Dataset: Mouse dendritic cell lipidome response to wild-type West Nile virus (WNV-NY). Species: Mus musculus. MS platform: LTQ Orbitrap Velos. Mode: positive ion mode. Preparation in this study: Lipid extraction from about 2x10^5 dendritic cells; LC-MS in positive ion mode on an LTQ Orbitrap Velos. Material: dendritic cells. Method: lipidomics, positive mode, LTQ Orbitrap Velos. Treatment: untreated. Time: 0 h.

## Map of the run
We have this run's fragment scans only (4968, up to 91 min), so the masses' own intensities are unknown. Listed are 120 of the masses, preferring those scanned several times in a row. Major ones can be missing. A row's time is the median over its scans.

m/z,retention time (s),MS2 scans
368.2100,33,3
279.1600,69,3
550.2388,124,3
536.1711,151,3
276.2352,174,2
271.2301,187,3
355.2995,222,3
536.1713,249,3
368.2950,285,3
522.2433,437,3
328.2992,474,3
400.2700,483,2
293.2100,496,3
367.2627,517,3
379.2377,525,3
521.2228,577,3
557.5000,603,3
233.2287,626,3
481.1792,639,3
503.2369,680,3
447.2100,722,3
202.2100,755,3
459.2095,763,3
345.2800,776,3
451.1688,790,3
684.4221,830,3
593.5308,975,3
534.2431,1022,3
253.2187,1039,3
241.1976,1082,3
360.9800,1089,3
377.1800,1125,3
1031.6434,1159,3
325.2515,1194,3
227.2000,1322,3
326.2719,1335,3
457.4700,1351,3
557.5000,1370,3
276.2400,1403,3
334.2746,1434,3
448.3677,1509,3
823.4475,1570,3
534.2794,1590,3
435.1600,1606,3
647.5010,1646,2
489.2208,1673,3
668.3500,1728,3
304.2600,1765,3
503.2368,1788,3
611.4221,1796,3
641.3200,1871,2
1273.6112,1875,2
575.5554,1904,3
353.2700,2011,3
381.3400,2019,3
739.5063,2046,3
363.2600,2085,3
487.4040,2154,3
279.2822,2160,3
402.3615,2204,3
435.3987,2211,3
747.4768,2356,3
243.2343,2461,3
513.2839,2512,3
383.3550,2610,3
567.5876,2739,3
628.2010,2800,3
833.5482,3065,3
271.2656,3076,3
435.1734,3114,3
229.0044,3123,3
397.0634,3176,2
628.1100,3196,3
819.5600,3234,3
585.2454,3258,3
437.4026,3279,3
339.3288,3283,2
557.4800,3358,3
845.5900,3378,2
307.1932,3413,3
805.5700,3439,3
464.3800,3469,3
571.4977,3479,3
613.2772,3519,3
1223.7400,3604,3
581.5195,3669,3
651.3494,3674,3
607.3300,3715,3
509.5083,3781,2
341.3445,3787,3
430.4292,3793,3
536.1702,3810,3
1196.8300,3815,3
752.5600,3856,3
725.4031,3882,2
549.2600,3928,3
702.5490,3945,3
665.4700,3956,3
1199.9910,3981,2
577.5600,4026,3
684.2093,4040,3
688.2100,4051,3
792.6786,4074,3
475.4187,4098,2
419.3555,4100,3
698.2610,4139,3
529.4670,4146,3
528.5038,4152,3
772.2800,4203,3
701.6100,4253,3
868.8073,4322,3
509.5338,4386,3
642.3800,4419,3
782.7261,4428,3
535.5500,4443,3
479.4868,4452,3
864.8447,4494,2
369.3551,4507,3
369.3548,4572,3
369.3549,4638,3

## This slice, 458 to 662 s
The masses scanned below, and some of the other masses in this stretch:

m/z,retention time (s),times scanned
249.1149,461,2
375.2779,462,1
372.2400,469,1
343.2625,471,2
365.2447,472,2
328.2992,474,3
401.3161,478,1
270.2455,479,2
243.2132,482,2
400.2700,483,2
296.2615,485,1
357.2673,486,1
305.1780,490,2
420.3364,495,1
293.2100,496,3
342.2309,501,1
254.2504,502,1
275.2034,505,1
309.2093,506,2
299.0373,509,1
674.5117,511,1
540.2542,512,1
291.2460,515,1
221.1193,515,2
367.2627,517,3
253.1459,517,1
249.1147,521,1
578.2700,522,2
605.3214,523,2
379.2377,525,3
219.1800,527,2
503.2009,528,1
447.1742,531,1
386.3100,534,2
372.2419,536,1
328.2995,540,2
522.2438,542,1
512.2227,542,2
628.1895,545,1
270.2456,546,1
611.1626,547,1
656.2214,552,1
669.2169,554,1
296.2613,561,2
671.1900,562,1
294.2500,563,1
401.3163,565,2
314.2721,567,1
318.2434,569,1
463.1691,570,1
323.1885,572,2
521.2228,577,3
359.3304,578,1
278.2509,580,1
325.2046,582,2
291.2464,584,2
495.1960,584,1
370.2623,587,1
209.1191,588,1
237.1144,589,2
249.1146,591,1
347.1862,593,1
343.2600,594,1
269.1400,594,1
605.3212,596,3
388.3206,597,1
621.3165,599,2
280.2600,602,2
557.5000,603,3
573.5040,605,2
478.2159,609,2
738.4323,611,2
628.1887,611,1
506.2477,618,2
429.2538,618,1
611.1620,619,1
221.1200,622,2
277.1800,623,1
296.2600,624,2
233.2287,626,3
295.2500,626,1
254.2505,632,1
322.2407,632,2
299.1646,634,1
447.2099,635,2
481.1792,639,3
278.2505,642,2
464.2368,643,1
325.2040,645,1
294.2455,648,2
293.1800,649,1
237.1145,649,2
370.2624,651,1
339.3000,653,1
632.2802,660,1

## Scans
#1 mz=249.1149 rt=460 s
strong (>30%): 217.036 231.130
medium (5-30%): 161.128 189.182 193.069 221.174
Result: Tentative composition C14H17O4+. A better scan would help confirm this. Some main peaks are unassigned, so the spectrum may be mixed.

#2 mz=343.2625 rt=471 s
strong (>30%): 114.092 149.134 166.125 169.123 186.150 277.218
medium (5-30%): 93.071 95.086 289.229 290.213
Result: Losses from the precursor: 3 H2O to 289.229. Ranked ion formulas (unconfirmed): C18H35N2O4+ 0.62. The first would be C18H34N2O4 as [M+H]+. Under C18H35N2O4+: fragment formulas: 289.229 C18H29N2O+, 186.150 C10H20NO2+, 169.123 C10H17O2+, 166.125 C10H16NO+, 149.134 C11H17+, 114.092 C6H12NO+, 95.086 C7H11+, 93.071 C7H9+. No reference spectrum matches.

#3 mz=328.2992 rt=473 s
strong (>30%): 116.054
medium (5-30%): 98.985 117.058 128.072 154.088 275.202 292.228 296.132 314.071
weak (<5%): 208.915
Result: By mass alone: 128.072 C6H10NO2+. Formula: undetermined. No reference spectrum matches.

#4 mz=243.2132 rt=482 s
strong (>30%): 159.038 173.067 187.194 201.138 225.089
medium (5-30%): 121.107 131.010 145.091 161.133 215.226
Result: Tentative composition C18H27+. Possibly formed in the source. Some main peaks are unassigned, so the spectrum may be mixed.

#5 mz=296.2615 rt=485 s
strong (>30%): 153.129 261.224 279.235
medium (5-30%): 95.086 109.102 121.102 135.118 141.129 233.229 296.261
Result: The ion is C18H34NO2+. Estimated probability 0.99.
Fragment ions: 95.086: C7H11+; 109.102: C8H13+ (loss of C10H21NO2); 121.102: C9H13+ (loss of C9H21NO2); 135.118: C10H15+ (loss of C8H19NO2); 141.129: C9H17O+ (loss of C9H17NO); 153.129: C10H17O+ (loss of C8H17NO); 233.229: C17H29+ (loss of CH5NO2); 261.224: C18H29O+ (loss of H2O + NH3); 279.235: C18H31O2+ (loss of NH3); 296.261: precursor

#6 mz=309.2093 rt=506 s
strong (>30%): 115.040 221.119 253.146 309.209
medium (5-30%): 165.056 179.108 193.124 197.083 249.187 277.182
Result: The ion is C18H29O4+. Estimated probability 0.99.
Fragment ions: 115.040: C5H7O3+ (loss of C13H22O); 165.056: C9H9O3+ (loss of C9H20O); 179.108: C11H15O2+ (loss of C7H14O2); 193.124: C12H17O2+ (loss of C6H12O2); 197.083: C10H13O4+ (loss of C8H16); 221.119: C13H17O3+ (loss of C5H12O); 249.187: C16H25O2+ (loss of C2H4O2); 253.146: C14H21O4+ (loss of C4H8); 277.182: C17H25O3+ (loss of CH4O); 309.209: precursor

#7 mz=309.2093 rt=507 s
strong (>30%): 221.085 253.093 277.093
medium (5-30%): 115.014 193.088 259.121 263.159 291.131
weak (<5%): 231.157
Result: The ion is C18H29O4+. A better scan would help confirm this. Some main peaks are unassigned, so the spectrum may be mixed.

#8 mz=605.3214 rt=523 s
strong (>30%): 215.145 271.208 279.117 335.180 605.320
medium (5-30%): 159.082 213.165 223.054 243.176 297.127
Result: Tentative: Bis (2,4-di-tert-butylphenyl) pentaerythritol diphosphite (C33H50O6P2, [M+H]+), CC(C)(C)c1ccc(OP2OCC3(CO2)COP(Oc2ccc(C(C)(C)C)cc2C(C)(C)C)OC3)c(C(C)(C)C)c1, or a close isomer.
Fragment ions: 159.082: C11H11O+; 213.165: C16H21+; 215.145: C15H19O+; 223.054: C11H12O3P+; 243.176: C17H23O+; 271.208: C19H27O+; 279.117: C15H20O3P+; 335.180: C19H28O3P+; 605.320: precursor

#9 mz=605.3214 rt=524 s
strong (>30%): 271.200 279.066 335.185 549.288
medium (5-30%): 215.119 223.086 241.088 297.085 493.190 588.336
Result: The ion is C33H51O6P2+. A better scan would help confirm this.

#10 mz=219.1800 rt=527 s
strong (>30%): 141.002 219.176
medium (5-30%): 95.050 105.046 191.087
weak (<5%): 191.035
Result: Formula: undetermined. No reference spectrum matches.

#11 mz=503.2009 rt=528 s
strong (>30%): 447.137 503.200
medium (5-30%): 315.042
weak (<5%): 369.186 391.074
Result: Losses from the precursor: C4H8 to 447.137. Ranked ion formulas (unconfirmed): C23H37O8P2+ 0.22. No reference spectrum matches.

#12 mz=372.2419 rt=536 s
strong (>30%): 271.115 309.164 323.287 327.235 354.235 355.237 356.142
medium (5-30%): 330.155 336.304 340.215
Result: Tentative composition C19H34NO6+. Some main peaks are unassigned, so the spectrum may be mixed.

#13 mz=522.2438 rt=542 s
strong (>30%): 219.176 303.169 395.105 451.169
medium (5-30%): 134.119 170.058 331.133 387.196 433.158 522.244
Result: By mass alone: 170.058 C6H8N3O3+, 134.119 C6H16NO2+. Formula: undetermined. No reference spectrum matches.

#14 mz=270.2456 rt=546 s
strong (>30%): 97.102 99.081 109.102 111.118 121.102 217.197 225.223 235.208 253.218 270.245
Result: The ion is C16H32NO2+. Estimated probability 0.99.
Fragment ions: 97.102: C7H13+ (loss of C9H19NO2); 99.081: C6H11O+ (loss of C10H21NO); 109.102: C8H13+ (loss of C8H19NO2); 111.118: C8H15+ (loss of C8H17NO2); 121.102: C9H13+; 217.197: C16H25+ (loss of 2 H2O + NH3); 225.223: C15H29O+ (loss of CH3NO); 235.208: C16H27O+ (loss of H2O + NH3); 253.218: C16H29O2+ (loss of NH3); 270.245: precursor

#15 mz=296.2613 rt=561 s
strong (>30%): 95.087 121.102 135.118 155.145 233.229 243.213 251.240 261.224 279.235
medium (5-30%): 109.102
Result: The ion is C18H34NO2+. Estimated probability 0.99.
Fragment ions: 95.087: C7H11+; 109.102: C8H13+ (loss of C10H21NO2); 121.102: C9H13+ (loss of C9H21NO2); 135.118: C10H15+ (loss of C8H19NO2); 155.145: C10H19O+ (loss of C8H15NO); 233.229: C17H29+ (loss of CH5NO2); 243.213: C18H27+ (loss of 2 H2O + NH3); 251.240: C17H31O+ (loss of CH3NO); 261.224: C18H29O+ (loss of H2O + NH3); 279.235: C18H31O2+ (loss of NH3)

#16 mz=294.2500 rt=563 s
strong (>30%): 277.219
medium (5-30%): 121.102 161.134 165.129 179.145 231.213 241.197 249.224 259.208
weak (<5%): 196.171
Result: Formula: undetermined. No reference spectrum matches.

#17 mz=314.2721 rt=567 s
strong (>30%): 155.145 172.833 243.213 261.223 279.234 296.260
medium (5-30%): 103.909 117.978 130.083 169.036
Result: The ion is C18H36NO3+. Estimated probability 0.99.
Fragment ions: 155.145: C10H19O+ (loss of C8H17NO2); 243.213: C18H27+; 261.223: C18H29O+ (loss of 2 H2O + NH3); 279.234: C18H31O2+ (loss of H2O + NH3); 296.260: C18H34NO2+ (loss of H2O)

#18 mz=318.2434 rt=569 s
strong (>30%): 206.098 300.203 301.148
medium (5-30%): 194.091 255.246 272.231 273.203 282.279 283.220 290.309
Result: The ion is C18H33NNaO2+. This ion alone may not settle the call.

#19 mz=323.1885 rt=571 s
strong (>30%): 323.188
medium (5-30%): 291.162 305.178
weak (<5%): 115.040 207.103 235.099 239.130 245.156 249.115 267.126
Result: C18H27O5+; most likely C18H26O5 as [M+H]+. No structure assigned. Estimated probability 0.91.
Fragment ions: 115.040: C5H7O3+; 207.103: C12H15O3+ (loss of C6H12O2); 235.099: C13H15O4+ (loss of C5H12O); 239.130: C13H19O4+ (loss of C5H8O); 245.156: C16H21O2+ (loss of C2H6O3); 249.115: C14H17O4+ (loss of C4H10O); 267.126: C14H19O5+ (loss of C4H8); 291.162: C17H23O4+ (loss of CH4O); 305.178: C18H25O4+ (loss of H2O); 323.188: precursor

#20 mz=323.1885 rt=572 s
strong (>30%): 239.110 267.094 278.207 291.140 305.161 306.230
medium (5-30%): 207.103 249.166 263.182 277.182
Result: The ion is C18H27O5+. A better scan would help confirm this. Some main peaks are unassigned, so the spectrum may be mixed.

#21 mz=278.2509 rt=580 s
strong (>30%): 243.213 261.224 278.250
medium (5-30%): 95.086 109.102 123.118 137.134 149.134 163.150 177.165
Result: The ion is C18H32NO+. Estimated probability 0.98.
Fragment ions: 95.086: C7H11+ (loss of C11H21NO); 109.102: C8H13+ (loss of C10H19NO); 123.118: C9H15+ (loss of C9H17NO); 137.134: C10H17+ (loss of C8H15NO); 149.134: C11H17+ (loss of C7H15NO); 163.150: C12H19+ (loss of C6H13NO); 177.165: C13H21+ (loss of C5H11NO); 243.213: C18H27+ (loss of H2O + NH3); 261.224: C18H29O+ (loss of NH3); 278.250: precursor

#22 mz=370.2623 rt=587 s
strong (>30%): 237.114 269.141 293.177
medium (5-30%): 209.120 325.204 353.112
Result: Losses from the precursor: C2H7N to 325.204. Ranked ion formulas (unconfirmed): C20H36NO5+ 0.16. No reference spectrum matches.

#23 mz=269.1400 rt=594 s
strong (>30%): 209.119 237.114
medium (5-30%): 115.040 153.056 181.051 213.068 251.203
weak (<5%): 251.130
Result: Losses from the precursor: CH4O to 237.114, C2H4O2 to 209.119. Ranked ion formulas (unconfirmed): C14H21O5+ 0.90. Under C14H21O5+: peaks explained: 251.130 C14H19O4+, 237.114 C13H17O4+, 209.119 C12H17O3+, 181.051 C9H9O4+, 153.056 C8H9O3+, 115.040 C5H7O3+. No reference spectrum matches.

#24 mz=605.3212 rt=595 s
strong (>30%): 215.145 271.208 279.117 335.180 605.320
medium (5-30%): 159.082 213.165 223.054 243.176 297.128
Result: Bis (2,4-di-tert-butylphenyl) pentaerythritol diphosphite, C33H50O6P2, [M+H]+, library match (level 2). SMILES CC(C)(C)c1ccc(OP2OCC3(CO2)COP(Oc2ccc(C(C)(C)C)cc2C(C)(C)C)OC3)c(C(C)(C)C)c1.
Fragment ions: 159.082: C11H11O+; 213.165: C16H21+; 215.145: C15H19O+; 223.054: C11H12O3P+; 243.176: C17H23O+; 271.208: C19H27O+; 279.117: C15H20O3P+; 335.180: C19H28O3P+; 605.320: precursor

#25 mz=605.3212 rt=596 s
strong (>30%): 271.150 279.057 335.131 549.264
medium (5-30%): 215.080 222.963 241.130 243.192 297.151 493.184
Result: The ion is C33H51O6P2+. A better scan would help confirm this.

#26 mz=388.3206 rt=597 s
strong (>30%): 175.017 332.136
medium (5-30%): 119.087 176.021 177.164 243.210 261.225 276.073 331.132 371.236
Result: By mass alone: 119.087 C9H11+. Formula: undetermined. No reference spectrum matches.

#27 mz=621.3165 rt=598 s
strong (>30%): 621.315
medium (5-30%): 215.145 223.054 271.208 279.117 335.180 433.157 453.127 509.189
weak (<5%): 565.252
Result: C33H51O7P2+; most likely C33H50O7P2 as [M+H]+. No structure assigned. Estimated probability 0.96. Class: Benzene and substituted derivatives.
Fragment ions: 215.145: C15H19O+; 223.054: C11H12O3P+; 271.208: C19H27O+; 279.117: C15H20O3P+; 335.180: C19H28O3P+; 433.157: C19H31O7P2+ (loss of C14H20); 453.127: C21H27O7P2+ (loss of C12H24); 509.189: C25H35O7P2+ (loss of C8H16); 565.252: C29H43O7P2+ (loss of C4H8); 621.315: precursor

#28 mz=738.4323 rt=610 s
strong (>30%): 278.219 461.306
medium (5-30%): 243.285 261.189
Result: Level 4: C41H52FN9O3 | [M+H]+.
Fragment ions: 261.189: C14H26FO3+

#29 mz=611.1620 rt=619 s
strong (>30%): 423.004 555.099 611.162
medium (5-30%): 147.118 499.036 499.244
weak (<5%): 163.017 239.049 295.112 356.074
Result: Losses from the precursor: C4H8 to 555.099. By mass alone: 147.118 C11H15+. Formula: undetermined. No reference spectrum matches.

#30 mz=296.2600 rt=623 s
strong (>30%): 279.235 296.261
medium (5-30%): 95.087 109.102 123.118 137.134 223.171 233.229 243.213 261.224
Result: The ion is C18H34NO2+. Estimated probability 1.00.
Fragment ions: 95.087: C7H11+; 109.102: C8H13+ (loss of C10H21NO2); 123.118: C9H15+ (loss of C9H19NO2); 137.134: C10H17+ (loss of C8H17NO2); 223.171: C14H23O2+ (loss of C4H11N); 233.229: C17H29+ (loss of CH5NO2); 243.213: C18H27+ (loss of 2 H2O + NH3); 261.224: C18H29O+ (loss of H2O + NH3); 279.235: C18H31O2+ (loss of NH3); 296.261: precursor

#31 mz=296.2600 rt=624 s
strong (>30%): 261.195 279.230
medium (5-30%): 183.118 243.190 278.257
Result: The ion is C18H34NO2+. A better scan would help confirm this.

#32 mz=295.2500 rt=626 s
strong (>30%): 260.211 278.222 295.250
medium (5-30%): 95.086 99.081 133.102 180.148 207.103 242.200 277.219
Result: Losses from the precursor: NH3 to 278.222. By mass alone: 95.086 C7H11+. Ranked ion formulas (unconfirmed): C14H32N4NaO+ 0.21. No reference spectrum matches.

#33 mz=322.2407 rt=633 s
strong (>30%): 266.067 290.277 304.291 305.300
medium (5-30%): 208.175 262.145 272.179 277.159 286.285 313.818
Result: Tentative composition C19H32NO3+. A better scan would help confirm this. Some main peaks are unassigned, so the spectrum may be mixed.

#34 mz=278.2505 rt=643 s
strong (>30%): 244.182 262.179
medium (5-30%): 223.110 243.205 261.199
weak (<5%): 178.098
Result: The ion is C18H32NO+. A better scan would help confirm this. Some main peaks are unassigned, so the spectrum may be mixed.

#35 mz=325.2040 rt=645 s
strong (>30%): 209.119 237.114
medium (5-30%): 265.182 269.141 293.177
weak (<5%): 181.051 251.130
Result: C18H29O5+; most likely C18H28O5 as [M+H]+. No structure assigned. Estimated probability 0.83.
Fragment ions: 181.051: C9H9O4+ (loss of C9H20O); 209.119: C12H17O3+ (loss of C6H12O2); 237.114: C13H17O4+ (loss of C5H12O); 251.130: C14H19O4+ (loss of C4H10O); 265.182: C16H25O3+ (loss of C2H4O2); 269.141: C14H21O5+ (loss of C4H8); 293.177: C17H25O4+ (loss of CH4O)

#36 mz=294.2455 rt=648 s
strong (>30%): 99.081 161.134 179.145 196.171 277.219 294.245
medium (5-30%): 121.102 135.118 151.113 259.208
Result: The ion is C18H32NO2+. Estimated probability 0.99.
Fragment ions: 99.081: C6H11O+ (loss of C12H21NO); 121.102: C9H13+ (loss of C9H19NO2); 135.118: C10H15+ (loss of C8H17NO2); 151.113: C10H15O+ (loss of C8H17NO); 161.134: C12H17+ (loss of C6H15NO2); 179.145: C12H19O+ (loss of C6H13NO); 196.171: C12H22NO+ (loss of C6H10O); 259.208: C18H27O+ (loss of H2O + NH3); 277.219: C18H29O2+ (loss of NH3); 294.245: precursor

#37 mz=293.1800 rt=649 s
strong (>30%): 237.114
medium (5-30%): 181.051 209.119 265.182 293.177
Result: Tentative composition C17H25O4+. Estimated probability 0.77.
Fragment ions: 181.051: C9H9O4+ (loss of C8H16); 209.119: C12H17O3+ (loss of C5H8O); 237.114: C13H17O4+ (loss of C4H8); 265.182: C16H25O3+ (loss of CO); 293.177: precursor

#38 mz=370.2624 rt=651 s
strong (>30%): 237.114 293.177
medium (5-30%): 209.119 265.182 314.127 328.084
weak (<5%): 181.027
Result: Ranked ion formulas (unconfirmed): C20H36NO5+ 0.28. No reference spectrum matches.

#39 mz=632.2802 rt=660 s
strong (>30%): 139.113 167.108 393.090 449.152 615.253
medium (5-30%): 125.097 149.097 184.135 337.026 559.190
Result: Losses from the precursor: NH3 to 615.253. By mass alone: 149.097 C10H13O+, 139.113 C9H15O+, 125.097 C8H13O+. Ranked ion formulas (unconfirmed): C38H38N3O6+ 0.31. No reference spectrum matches.

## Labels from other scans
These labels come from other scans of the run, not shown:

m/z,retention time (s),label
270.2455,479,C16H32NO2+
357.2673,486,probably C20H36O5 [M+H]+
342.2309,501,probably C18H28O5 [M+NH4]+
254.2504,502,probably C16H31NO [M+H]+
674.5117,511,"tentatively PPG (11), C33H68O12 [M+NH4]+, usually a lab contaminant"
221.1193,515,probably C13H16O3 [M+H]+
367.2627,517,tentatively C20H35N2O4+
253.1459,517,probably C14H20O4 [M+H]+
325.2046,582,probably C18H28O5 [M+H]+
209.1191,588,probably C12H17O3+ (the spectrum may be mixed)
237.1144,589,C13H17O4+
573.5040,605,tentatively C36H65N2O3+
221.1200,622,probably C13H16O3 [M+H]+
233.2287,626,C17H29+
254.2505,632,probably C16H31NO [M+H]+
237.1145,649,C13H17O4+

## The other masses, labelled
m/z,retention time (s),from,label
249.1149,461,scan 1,tentatively C14H17O4+ (the spectrum may be mixed)
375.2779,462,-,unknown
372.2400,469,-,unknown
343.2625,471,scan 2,unknown
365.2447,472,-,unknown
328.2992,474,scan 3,unknown
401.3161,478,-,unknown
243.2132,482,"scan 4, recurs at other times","tentatively C18H27+ (the spectrum may be mixed) (perhaps background, or a peak's tail)"
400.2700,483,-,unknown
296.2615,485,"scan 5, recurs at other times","C18H34NO2+ (perhaps background, or a peak's tail)"
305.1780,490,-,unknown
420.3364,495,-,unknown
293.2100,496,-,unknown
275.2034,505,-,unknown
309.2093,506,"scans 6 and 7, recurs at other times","C18H29O4+ (perhaps background, or a peak's tail)"
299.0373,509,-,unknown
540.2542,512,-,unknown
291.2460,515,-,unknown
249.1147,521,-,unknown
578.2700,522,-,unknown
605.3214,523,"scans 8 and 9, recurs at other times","tentatively Bis (2,4-di-tert-butylphenyl) pentaerythritol diphosphite or an isomer, C33H50O6P2 [M+H]+, usually a lab contaminant (perhaps background, or a peak's tail)"
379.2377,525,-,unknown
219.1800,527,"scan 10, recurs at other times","unknown (perhaps background, or a peak's tail)"
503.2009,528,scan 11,unknown
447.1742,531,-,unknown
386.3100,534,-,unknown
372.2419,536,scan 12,tentatively C19H34NO6+ (the spectrum may be mixed)
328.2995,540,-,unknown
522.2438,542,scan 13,unknown
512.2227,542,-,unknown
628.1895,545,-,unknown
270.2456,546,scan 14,C16H32NO2+
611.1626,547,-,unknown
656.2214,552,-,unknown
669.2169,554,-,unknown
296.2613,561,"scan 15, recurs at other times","C18H34NO2+ (perhaps background, or a peak's tail)"
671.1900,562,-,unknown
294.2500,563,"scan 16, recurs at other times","unknown (perhaps background, or a peak's tail)"
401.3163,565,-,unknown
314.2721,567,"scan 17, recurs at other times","C18H36NO3+ (perhaps background, or a peak's tail)"
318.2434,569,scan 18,probably C18H33NNaO2+
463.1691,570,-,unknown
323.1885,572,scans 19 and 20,probably C18H26O5 [M+H]+
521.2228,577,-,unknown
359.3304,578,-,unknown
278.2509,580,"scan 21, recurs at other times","C18H32NO+ (perhaps background, or a peak's tail)"
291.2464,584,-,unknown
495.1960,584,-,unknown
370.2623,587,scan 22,unknown
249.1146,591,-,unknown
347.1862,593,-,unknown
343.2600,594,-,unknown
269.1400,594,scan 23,unknown
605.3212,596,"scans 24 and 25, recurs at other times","putatively Bis (2,4-di-tert-butylphenyl) pentaerythritol diphosphite, C33H50O6P2 [M+H]+, usually a lab contaminant (perhaps background, or a peak's tail)"
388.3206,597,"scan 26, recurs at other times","unknown (perhaps background, or a peak's tail)"
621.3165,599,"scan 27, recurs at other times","probably C33H50O7P2 [M+H]+ (perhaps background, or a peak's tail)"
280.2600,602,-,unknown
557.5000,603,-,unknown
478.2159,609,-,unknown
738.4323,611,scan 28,probably C41H52FN9O3 [M+H]+
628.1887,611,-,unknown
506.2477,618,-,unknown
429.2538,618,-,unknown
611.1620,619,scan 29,unknown
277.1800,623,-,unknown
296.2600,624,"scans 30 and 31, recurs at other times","C18H34NO2+ (perhaps background, or a peak's tail)"
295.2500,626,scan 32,unknown
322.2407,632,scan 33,tentatively C19H32NO3+ (the spectrum may be mixed)
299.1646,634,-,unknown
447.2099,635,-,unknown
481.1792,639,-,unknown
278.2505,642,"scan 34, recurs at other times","probably C18H32NO+ (the spectrum may be mixed) (perhaps background, or a peak's tail)"
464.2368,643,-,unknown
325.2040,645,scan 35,probably C18H28O5 [M+H]+
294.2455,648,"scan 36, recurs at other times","C18H32NO2+ (perhaps background, or a peak's tail)"
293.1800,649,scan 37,tentatively C17H25O4+
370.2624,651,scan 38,unknown
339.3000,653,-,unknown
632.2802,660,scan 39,unknown